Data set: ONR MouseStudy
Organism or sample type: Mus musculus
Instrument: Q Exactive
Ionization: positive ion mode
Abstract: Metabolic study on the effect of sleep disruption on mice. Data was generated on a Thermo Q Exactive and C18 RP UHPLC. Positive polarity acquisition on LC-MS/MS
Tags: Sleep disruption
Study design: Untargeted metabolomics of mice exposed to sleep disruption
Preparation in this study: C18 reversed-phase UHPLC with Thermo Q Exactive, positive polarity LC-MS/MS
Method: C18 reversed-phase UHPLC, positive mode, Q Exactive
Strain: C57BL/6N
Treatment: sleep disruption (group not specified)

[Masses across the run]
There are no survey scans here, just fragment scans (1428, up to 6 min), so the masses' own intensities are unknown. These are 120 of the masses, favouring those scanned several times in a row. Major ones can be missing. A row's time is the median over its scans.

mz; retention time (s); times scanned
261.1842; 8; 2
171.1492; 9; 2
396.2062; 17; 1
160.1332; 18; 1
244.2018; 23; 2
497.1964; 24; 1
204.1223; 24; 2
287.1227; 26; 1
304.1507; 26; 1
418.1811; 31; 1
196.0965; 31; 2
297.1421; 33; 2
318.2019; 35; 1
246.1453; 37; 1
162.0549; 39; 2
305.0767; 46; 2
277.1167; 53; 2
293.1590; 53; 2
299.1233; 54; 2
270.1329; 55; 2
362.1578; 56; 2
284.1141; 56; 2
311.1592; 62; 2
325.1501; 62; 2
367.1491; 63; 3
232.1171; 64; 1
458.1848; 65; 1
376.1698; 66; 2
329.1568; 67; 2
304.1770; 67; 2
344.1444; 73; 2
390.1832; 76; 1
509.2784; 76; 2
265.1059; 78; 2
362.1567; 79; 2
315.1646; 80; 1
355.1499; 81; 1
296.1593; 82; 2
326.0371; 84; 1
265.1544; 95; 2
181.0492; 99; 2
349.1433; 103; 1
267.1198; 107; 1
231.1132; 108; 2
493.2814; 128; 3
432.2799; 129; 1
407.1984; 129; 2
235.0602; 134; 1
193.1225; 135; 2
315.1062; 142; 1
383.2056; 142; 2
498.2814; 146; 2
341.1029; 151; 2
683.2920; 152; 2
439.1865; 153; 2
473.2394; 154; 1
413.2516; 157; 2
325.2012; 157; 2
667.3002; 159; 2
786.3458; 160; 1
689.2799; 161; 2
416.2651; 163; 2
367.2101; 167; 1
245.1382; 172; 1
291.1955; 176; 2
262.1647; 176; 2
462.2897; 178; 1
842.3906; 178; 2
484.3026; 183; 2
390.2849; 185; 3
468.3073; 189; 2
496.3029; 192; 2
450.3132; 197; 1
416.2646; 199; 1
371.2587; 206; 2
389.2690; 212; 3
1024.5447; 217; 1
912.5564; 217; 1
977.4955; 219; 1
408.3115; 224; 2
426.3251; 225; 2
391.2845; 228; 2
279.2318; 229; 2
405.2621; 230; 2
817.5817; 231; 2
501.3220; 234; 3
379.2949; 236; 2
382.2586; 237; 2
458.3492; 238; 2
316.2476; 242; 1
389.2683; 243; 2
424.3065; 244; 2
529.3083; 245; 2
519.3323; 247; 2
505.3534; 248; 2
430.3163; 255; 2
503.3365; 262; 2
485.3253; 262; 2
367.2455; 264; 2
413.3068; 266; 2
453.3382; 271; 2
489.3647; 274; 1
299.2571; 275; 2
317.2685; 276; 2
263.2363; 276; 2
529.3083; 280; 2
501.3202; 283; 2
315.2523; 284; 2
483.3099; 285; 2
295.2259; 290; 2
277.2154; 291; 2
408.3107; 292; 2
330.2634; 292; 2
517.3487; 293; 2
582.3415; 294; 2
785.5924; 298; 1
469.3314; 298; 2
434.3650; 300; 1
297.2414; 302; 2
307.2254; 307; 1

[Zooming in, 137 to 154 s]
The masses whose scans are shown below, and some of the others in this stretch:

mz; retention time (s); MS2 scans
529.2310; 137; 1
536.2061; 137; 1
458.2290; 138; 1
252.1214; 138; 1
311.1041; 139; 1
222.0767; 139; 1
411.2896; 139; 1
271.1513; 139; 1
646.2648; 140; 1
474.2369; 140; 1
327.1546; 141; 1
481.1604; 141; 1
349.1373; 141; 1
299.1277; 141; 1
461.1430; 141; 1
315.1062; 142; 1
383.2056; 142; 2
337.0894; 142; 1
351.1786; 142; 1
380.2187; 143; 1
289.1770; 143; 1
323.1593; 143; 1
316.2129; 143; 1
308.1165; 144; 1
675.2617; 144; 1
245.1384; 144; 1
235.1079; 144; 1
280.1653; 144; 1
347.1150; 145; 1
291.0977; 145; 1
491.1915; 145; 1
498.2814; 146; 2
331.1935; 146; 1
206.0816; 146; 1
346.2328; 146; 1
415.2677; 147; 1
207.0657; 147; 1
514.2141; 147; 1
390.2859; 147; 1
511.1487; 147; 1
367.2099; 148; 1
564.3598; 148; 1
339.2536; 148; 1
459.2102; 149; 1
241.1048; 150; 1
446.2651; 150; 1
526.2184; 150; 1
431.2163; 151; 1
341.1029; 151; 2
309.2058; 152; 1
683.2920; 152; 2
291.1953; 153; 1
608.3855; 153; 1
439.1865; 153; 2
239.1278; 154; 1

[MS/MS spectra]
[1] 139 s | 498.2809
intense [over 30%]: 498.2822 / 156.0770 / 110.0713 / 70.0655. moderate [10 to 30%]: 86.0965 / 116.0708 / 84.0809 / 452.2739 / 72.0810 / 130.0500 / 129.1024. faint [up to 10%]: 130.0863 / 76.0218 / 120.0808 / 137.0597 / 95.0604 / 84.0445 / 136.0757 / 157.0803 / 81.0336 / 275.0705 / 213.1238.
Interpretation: Mass differences fit CH2O2 to 452.2739. Tentative formulas, best first: C24H40N3O8+ 0.53; C25H44N3O3S2+ 0.13. If right, neutral C24H39N3O8, [M+H]+. If C24H40N3O8+: peaks explained: 452.2739 C23H38N3O6+, 213.1238 C10H17N2O3+, 156.0770 C6H10N3O2+, 137.0597 C8H9O2+, 136.0757 C8H10NO+, 130.0863 C6H12NO2+, 130.0500 C5H8NO3+, 129.1024 C6H13N2O+, 120.0808 C8H10N+, 116.0708 C5H10NO2+, 110.0713 C5H8N3+, 95.0604 C5H7N2+, 86.0965 C5H12N+, 84.0809 C5H10N+, 84.0445 C4H6NO+, 81.0336 C5H5O+, 72.0810 C4H10N+, 70.0655 C4H8N+. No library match.

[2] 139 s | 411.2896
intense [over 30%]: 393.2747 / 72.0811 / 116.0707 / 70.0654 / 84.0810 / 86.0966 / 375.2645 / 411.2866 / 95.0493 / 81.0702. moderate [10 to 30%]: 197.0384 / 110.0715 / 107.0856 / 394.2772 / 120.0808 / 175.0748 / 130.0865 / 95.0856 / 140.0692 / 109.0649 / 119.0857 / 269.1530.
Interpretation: Small ions: 120.0808 C8H10N+, 119.0857 C9H11+, 116.0707 C5H10NO2+, 107.0856 C8H11+, 95.0856 C7H11+, 86.0966 C5H12N+, 84.0810 C5H10N+, 81.0702 C6H9+, 72.0811 C4H10N+, 70.0654 C4H8N+. Often a marker: 120.0808 (phenylalanine immonium), 86.0966 (leucine or isoleucine immonium), 84.0810 (lysine or pipecolate immonium); isomers are possible. Formula: undetermined. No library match.

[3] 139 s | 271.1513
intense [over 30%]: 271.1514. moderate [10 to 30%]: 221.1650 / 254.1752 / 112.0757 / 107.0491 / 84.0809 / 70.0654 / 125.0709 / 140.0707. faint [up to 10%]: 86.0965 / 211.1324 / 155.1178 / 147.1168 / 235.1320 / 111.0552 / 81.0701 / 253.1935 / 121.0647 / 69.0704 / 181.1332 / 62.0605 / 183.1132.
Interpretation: Small ions: 147.1168 C11H15+, 111.0552 C5H7N2O+, 86.0965 C5H12N+, 84.0809 C5H10N+, 81.0701 C6H9+, 70.0654 C4H8N+, 69.0704 C5H9+, 62.0605 C2H8NO+. Often a marker: 86.0965 (leucine or isoleucine immonium), 84.0809 (lysine or pipecolate immonium), 70.0654 (proline immonium); isomers are possible. Formula: undetermined. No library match.

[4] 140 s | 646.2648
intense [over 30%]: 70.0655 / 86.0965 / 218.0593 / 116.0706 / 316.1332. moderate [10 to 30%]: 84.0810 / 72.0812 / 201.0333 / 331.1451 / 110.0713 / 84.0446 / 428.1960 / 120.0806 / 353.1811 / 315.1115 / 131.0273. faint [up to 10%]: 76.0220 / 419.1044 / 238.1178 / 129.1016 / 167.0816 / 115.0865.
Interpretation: Small ions: 120.0806 C8H10N+, 116.0706 C5H10NO2+, 115.0865 C5H11N2O+, 86.0965 C5H12N+, 84.0810 C5H10N+, 84.0446 C4H6NO+, 72.0812 C4H10N+, 70.0655 C4H8N+. Often a marker: 86.0965 (leucine or isoleucine immonium), 84.0810 (lysine or pipecolate immonium), 70.0655 (proline immonium); isomers are possible. Formula: undetermined. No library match.

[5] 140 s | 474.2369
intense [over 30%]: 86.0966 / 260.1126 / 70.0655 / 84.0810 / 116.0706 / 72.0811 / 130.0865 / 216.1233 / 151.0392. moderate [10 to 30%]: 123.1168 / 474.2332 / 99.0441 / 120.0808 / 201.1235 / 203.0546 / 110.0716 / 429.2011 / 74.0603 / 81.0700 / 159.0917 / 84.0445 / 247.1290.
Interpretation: Small ions: 123.1168 C9H15+, 120.0808 C8H10N+, 116.0706 C5H10NO2+, 86.0966 C5H12N+, 84.0810 C5H10N+, 84.0445 C4H6NO+, 81.0700 C6H9+, 74.0603 C3H8NO+, 72.0811 C4H10N+, 70.0655 C4H8N+. Often a marker: 120.0808 (phenylalanine immonium), 86.0966 (leucine or isoleucine immonium), 84.0810 (lysine or pipecolate immonium); isomers are possible. Formula: undetermined. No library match.

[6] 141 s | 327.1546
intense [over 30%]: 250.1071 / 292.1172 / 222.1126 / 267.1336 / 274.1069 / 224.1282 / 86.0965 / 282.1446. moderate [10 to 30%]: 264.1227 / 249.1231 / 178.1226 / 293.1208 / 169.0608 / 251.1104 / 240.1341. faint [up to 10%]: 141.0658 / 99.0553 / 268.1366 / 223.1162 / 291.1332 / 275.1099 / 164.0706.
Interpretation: Best ion formula, uncertain: C15H23N2O6+.
Peak formulas, by exact mass:
86.0965: C5H12N+
99.0553: C4H7N2O+
141.0658: C6H9N2O2+ (C9H14O4 lost)
164.0706: C9H10NO2+ (C6H13NO4 lost)
169.0608: C7H9N2O3+ (C8H14O3 lost)
178.1226: C11H16NO+ (C4H7NO5 lost)
222.1126: C12H16NO3+ (C3H7NO3 lost)
224.1282: C12H18NO3+ (C3H5NO3 lost)
240.1341: C13H20O4+•
249.1231: C13H17N2O3+ (C2H6O3 lost)
250.1071: C13H16NO4+ (C2H7NO2 lost)
264.1227: C14H18NO4+ (CH5NO2 lost)
267.1336: C13H19N2O4+ (C2H4O2 lost)
274.1069: C15H16NO4+ (2 H2O + NH3 lost)
291.1332: C15H19N2O4+ (2 H2O lost)
292.1172: C15H18NO5+ (H2O + NH3 lost)

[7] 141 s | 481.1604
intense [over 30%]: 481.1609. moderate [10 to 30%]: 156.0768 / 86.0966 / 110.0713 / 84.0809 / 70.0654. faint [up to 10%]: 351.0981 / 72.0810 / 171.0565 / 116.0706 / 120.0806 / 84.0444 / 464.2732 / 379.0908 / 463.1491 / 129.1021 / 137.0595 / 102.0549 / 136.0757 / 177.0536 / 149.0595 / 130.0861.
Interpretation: Best ion formula, uncertain: C22H29N2O8S+. This scan alone may not settle the call.
Peak formulas, by exact mass:
70.0654: C4H8N+
72.0810: C4H10N+
84.0444: C4H6NO+
84.0809: C5H10N+
86.0966: C5H12N+
102.0549: C4H8NO2+
116.0706: C5H10NO2+
120.0806: C8H10N+
129.1021: C6H13N2O+
130.0861: C6H12NO2+
136.0757: C8H10NO+
137.0595: C8H9O2+
149.0595: C9H9O2+
171.0565: C10H7N2O+
177.0536: C10H9O3+
481.1609: C22H29N2O8S+ (precursor)

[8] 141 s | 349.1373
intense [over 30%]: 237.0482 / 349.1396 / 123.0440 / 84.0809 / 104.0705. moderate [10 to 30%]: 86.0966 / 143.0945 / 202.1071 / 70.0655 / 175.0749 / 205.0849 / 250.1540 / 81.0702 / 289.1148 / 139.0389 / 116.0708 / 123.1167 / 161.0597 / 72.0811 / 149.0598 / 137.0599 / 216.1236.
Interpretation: Mass differences fit C2H4O2 to 289.1148. Small ions: 123.1167 C9H15+, 116.0708 C5H10NO2+, 104.0705 C4H10NO2+, 86.0966 C5H12N+, 84.0809 C5H10N+, 81.0702 C6H9+, 72.0811 C4H10N+, 70.0655 C4H8N+. Often a marker: 86.0966 (leucine or isoleucine immonium), 84.0809 (lysine or pipecolate immonium), 70.0655 (proline immonium); isomers are possible. Formula: undetermined. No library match.

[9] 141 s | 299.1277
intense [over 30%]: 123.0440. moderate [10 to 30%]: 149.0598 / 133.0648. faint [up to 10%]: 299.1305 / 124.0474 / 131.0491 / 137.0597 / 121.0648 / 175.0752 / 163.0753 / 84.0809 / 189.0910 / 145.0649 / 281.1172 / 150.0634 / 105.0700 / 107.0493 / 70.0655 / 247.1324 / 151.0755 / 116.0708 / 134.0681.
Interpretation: Ion formula C18H19O4+; adduct and structure open.
Candidates, with the chance of each:
0.33 2',4'-Dihydroxy-3,7':4,8'-diepoxylign-7-ene, CC=Cc1ccc2c(c1)OC(c1ccc(O)cc1O)C(C)O2 as [M+H]+
0.07 OCC(Cc1ccc(O)c(O)c1)C(CO)Cc1ccc(O)c(O)c1 as [M+H-2H2O]+
0.60 none of these
Peak formulas, by exact mass:
121.0648: C8H9O+ (C10H10O3 lost)
123.0440: C7H7O2+ (C11H12O2 lost)
131.0491: C9H7O+ (C9H12O3 lost)
133.0648: C9H9O+ (C9H10O3 lost)
137.0597: C8H9O2+ (C10H10O2 lost)
149.0598: C9H9O2+ (C9H10O2 lost)
163.0753: C10H11O2+ (C8H8O2 lost)
175.0752: C11H11O2+ (C7H8O2 lost)
189.0910: C12H13O2+ (C6H6O2 lost)
299.1305: C18H19O4+ (precursor)

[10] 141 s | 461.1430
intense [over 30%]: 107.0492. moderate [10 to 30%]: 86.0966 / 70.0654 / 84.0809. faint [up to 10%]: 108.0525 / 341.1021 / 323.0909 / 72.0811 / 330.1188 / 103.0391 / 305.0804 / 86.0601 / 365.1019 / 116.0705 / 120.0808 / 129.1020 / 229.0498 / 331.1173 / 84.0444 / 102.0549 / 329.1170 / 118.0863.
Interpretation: Small ions: 103.0391 C4H7O3+, 86.0966 C5H12N+, 84.0809 C5H10N+, 72.0811 C4H10N+, 70.0654 C4H8N+. Formula: undetermined. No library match.

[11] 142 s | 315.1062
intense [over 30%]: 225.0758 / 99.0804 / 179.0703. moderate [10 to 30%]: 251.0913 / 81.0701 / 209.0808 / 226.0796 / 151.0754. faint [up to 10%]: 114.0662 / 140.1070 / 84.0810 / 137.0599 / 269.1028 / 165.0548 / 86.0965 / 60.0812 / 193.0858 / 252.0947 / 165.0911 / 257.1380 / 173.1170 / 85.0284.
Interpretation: Mass differences fit CH2O2 + H2O to 251.0913. Small ions: 86.0965 C5H12N+, 84.0810 C5H10N+, 81.0701 C6H9+, 60.0812 C3H10N+. Formula: undetermined. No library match.

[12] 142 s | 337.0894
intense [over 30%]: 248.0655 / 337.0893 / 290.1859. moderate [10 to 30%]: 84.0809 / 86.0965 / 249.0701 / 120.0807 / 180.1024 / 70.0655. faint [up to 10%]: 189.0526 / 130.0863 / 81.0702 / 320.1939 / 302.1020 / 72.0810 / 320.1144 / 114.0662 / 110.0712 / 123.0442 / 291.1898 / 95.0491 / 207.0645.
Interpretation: Small ions: 120.0807 C8H10N+, 86.0965 C5H12N+, 84.0809 C5H10N+, 81.0702 C6H9+, 72.0810 C4H10N+, 70.0655 C4H8N+. Often a marker: 86.0965 (leucine or isoleucine immonium), 84.0809 (lysine or pipecolate immonium); isomers are possible. Formula: undetermined. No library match.

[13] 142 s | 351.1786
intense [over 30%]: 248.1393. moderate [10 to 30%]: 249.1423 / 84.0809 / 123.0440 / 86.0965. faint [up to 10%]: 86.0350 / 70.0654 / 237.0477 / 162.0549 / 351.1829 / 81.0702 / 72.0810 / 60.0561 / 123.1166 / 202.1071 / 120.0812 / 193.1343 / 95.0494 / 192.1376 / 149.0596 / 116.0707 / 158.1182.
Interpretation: Best ion formula, uncertain: C14H27N2O8+. This spectrum alone may not be enough to confirm it. Some main peaks are unassigned, so the spectrum may be mixed.

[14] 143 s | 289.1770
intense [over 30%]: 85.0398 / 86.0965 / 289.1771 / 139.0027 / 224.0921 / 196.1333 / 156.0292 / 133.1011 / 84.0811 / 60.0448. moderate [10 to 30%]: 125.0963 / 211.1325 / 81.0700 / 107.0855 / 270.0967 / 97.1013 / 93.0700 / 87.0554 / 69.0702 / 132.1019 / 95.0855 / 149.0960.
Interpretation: Mass differences fit C8H13NO5 to 86.0965. Small ions: 107.0855 C8H11+, 97.1013 C7H13+, 95.0855 C7H11+, 93.0700 C7H9+, 87.0554 C3H7N2O+, 86.0965 C5H12N+, 85.0398 C3H5N2O+, 84.0811 C5H10N+, 81.0700 C6H9+, 69.0702 C5H9+, 60.0448 C2H6NO+. Often a marker: 86.0965 (leucine or isoleucine immonium), 84.0811 (lysine or pipecolate immonium); isomers are possible. Formula: undetermined. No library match.

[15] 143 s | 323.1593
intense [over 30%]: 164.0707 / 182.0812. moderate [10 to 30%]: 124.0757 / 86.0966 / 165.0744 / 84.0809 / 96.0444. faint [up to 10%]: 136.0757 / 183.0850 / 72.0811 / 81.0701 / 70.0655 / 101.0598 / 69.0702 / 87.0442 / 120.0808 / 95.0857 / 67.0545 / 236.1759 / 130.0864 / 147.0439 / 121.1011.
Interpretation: Best ion formula, uncertain: C16H23N2O5+. This ion alone may not settle the call.
Peak formulas, by exact mass:
67.0545: C5H7+
69.0702: C5H9+
70.0655: C4H8N+
72.0811: C4H10N+
81.0701: C6H9+
84.0809: C5H10N+
86.0966: C5H12N+
87.0442: C4H7O2+
95.0857: C7H11+
96.0444: C5H6NO+
101.0598: C5H9O2+
120.0808: C8H10N+
124.0757: C7H10NO+ (C9H13NO4 lost)
130.0864: C6H12NO2+ (C10H11NO3 lost)
136.0757: C8H10NO+ (C8H13NO4 lost)
147.0439: C9H7O2+ (C7H16N2O3 lost)
164.0707: C9H10NO2+ (C7H13NO3 lost)
182.0812: C9H12NO3+ (C7H11NO2 lost)

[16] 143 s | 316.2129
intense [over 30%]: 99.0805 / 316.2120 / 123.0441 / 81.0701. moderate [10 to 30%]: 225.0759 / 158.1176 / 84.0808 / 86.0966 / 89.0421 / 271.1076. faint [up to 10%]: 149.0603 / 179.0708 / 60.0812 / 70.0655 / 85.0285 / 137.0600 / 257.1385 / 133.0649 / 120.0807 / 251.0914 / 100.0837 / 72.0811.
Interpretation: A weak lead: CAR 9:1;O, C16H29NO5, [M+H]+.
Peak formulas, by exact mass:
60.0812: C3H10N+
70.0655: C4H8N+
72.0811: C4H10N+
81.0701: C6H9+
84.0808: C5H10N+
85.0285: C4H5O2+
86.0966: C5H12N+
99.0805: C6H11O+
120.0807: C8H10N+
123.0441: C7H7O2+
133.0649: C9H9O+
137.0600: C8H9O2+
149.0603: C9H9O2+
158.1176: C8H16NO2+ (C8H14O3 lost)
257.1385: C13H21O5+ (C3H9N lost)
316.2120: C16H30NO5+ (precursor)

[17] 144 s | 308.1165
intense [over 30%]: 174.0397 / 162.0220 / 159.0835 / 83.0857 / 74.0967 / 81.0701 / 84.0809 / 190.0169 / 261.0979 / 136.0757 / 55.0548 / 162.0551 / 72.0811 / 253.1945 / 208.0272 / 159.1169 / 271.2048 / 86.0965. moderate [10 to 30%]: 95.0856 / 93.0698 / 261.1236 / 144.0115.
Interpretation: Small ions: 159.1169 C12H15+, 95.0856 C7H11+, 93.0698 C7H9+, 86.0965 C5H12N+, 84.0809 C5H10N+, 83.0857 C6H11+, 81.0701 C6H9+, 74.0967 C4H12N+, 72.0811 C4H10N+, 55.0548 C4H7+. Often a marker: 86.0965 (leucine or isoleucine immonium), 84.0809 (lysine or pipecolate immonium); isomers are possible. Tentative formulas, best first: C12H22NO6S+ 0.36. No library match.

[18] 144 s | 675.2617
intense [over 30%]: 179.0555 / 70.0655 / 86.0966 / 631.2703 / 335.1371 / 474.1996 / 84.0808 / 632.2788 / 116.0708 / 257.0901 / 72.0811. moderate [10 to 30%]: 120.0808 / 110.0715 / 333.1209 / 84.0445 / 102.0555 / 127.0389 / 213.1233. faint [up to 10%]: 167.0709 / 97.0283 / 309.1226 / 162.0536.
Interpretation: Mass differences fit CO2 to 631.2703. Small ions: 120.0808 C8H10N+, 116.0708 C5H10NO2+, 102.0555 C4H8NO2+, 86.0966 C5H12N+, 84.0808 C5H10N+, 84.0445 C4H6NO+, 72.0811 C4H10N+, 70.0655 C4H8N+. Often a marker: 120.0808 (phenylalanine immonium), 86.0966 (leucine or isoleucine immonium), 84.0808 (lysine or pipecolate immonium); isomers are possible. Formula: undetermined. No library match.

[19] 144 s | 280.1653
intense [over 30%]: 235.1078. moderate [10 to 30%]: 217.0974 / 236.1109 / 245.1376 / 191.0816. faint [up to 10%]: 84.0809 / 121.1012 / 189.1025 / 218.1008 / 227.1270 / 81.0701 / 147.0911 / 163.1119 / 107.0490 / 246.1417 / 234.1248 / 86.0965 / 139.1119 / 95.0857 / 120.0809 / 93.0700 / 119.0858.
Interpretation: Best ion formula, uncertain: C14H22N3O3+.
Peak formulas, by exact mass:
191.0816: C10H11N2O2+ (C4H11NO lost)
217.0974: C12H13N2O2+
235.1078: C12H15N2O3+ (C2H7N lost)

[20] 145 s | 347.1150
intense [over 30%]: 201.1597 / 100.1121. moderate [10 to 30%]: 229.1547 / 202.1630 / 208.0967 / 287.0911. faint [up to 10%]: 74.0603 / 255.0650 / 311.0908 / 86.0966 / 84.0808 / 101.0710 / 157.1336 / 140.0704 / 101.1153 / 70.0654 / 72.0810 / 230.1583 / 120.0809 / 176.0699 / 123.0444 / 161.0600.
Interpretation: Small ions: 101.0710 C4H9N2O+, 100.1121 C6H14N+, 86.0966 C5H12N+, 84.0808 C5H10N+, 74.0603 C3H8NO+. Formula: undetermined. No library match.

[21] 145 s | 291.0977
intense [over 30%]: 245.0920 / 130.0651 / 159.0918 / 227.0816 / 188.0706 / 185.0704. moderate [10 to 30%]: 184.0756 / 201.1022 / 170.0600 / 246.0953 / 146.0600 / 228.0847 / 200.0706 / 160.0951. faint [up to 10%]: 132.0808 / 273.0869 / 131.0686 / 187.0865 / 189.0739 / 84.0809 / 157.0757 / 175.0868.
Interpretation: [M+H]+ of C14H14N2O5; best candidate, uncertain: Malonyltryptophan, O=C(O)CC(=O)NC(Cc1c[nH]c2ccccc12)C(=O)O.
Candidates for C14H14N2O5 [M+H]+, with the chance of each:
0.67 Malonyltryptophan, O=C(O)CC(=O)NC(Cc1c[nH]c2ccccc12)C(=O)O
0.33 none of these
Peak formulas, by exact mass:
84.0809: C5H10N+
130.0651: C9H8N+ (C5H7NO5 lost)
132.0808: C9H10N+ (C5H5NO5 lost)
146.0600: C9H8NO+ (C5H7NO4 lost)
157.0757: C10H9N2+ (C4H6O5 lost)
159.0918: C10H11N2+ (C4H4O5 lost)
170.0600: C11H8NO+ (C3H7NO4 lost)
175.0868: C10H11N2O+ (C4H4O4 lost)
184.0756: C12H10NO+ (C2H5NO4 lost)
185.0704: C11H9N2O+ (C3H6O4 lost)
187.0865: C11H11N2O+ (C3H4O4 lost)
188.0706: C11H10NO2+ (C3H5NO3 lost)
200.0706: C12H10NO2+ (C2H5NO3 lost)
201.1022: C12H13N2O+ (C2H2O4 lost)
227.0816: C13H11N2O2+ (CH2O2 + H2O lost)
245.0920: C13H13N2O3+ (CH2O2 lost)
273.0869: C14H13N2O4+ (H2O lost)

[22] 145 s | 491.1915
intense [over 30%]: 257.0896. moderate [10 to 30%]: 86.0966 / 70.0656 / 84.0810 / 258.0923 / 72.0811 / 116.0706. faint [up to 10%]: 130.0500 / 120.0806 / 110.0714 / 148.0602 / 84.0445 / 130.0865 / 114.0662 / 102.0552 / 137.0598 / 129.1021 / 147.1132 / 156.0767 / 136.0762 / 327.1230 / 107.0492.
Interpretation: Best ion formula, uncertain: C24H28N4NaO6+.
Peak formulas, by exact mass:
70.0656: C4H8N+
72.0811: C4H10N+
84.0445: C4H6NO+
84.0810: C5H10N+
86.0966: C5H12N+
102.0552: C4H8NO2+
110.0714: C5H8N3+
114.0662: C4H8N3O+
116.0706: C5H10NO2+
120.0806: C8H10N+
130.0500: C5H8NO3+
130.0865: C6H12NO2+
137.0598: C8H9O2+
148.0602: C5H10NO4+

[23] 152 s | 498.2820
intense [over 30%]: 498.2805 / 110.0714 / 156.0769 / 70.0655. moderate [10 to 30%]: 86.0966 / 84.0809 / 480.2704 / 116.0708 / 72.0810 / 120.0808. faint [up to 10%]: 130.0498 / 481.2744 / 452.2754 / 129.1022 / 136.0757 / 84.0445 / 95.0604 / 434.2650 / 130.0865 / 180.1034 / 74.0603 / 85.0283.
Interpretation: Mass differences fit H2O to 480.2704, CH2O2 to 452.2754, CH2O2 + H2O to 434.2650. Small ions: 130.0498 C5H8NO3+, 120.0808 C8H10N+, 116.0708 C5H10NO2+, 95.0604 C5H7N2+, 86.0966 C5H12N+, 85.0283 C4H5O2+, 84.0809 C5H10N+, 84.0445 C4H6NO+, 74.0603 C3H8NO+, 72.0810 C4H10N+, 70.0655 C4H8N+. Often a marker: 120.0808 (phenylalanine immonium), 86.0966 (leucine or isoleucine immonium), 84.0809 (lysine or pipecolate immonium); isomers are possible. Tentative formulas, best first: C24H40N3O8+ 0.44. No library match.

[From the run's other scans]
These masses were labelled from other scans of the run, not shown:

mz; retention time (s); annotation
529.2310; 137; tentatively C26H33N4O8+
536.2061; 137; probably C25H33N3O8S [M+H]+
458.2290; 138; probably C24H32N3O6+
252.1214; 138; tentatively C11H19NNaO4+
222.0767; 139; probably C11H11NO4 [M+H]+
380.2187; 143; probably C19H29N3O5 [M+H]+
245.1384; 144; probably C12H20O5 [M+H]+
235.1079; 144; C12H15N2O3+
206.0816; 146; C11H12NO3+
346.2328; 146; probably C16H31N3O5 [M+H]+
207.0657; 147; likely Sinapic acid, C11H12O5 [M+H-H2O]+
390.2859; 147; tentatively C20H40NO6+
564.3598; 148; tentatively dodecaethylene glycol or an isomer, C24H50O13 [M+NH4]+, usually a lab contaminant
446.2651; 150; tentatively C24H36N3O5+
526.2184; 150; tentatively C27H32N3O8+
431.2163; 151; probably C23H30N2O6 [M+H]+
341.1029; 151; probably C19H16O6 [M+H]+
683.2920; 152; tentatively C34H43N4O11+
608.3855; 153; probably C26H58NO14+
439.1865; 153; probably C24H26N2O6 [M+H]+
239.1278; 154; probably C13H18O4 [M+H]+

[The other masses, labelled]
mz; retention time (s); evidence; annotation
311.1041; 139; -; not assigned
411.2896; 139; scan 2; not assigned
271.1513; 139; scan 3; not assigned
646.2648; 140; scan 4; not assigned
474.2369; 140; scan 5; not assigned
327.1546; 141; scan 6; tentatively C15H23N2O6+
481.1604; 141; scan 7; tentatively C22H29N2O8S+
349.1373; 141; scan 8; not assigned
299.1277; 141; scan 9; C18H19O4+
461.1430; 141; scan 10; not assigned
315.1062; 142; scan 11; not assigned
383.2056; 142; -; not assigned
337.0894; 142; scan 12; not assigned
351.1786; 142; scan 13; tentatively C14H27N2O8+ (the spectrum may be mixed)
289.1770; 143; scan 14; not assigned
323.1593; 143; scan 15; tentatively C16H23N2O5+
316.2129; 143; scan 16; tentatively CAR 9:1;O, C16H29NO5 [M+H]+
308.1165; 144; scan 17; not assigned
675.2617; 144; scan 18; not assigned
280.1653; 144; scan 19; tentatively C14H22N3O3+
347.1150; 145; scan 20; not assigned
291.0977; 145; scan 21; tentatively Malonyltryptophan, C14H14N2O5 [M+H]+
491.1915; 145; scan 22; tentatively C24H28N4NaO6+
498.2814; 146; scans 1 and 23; not assigned
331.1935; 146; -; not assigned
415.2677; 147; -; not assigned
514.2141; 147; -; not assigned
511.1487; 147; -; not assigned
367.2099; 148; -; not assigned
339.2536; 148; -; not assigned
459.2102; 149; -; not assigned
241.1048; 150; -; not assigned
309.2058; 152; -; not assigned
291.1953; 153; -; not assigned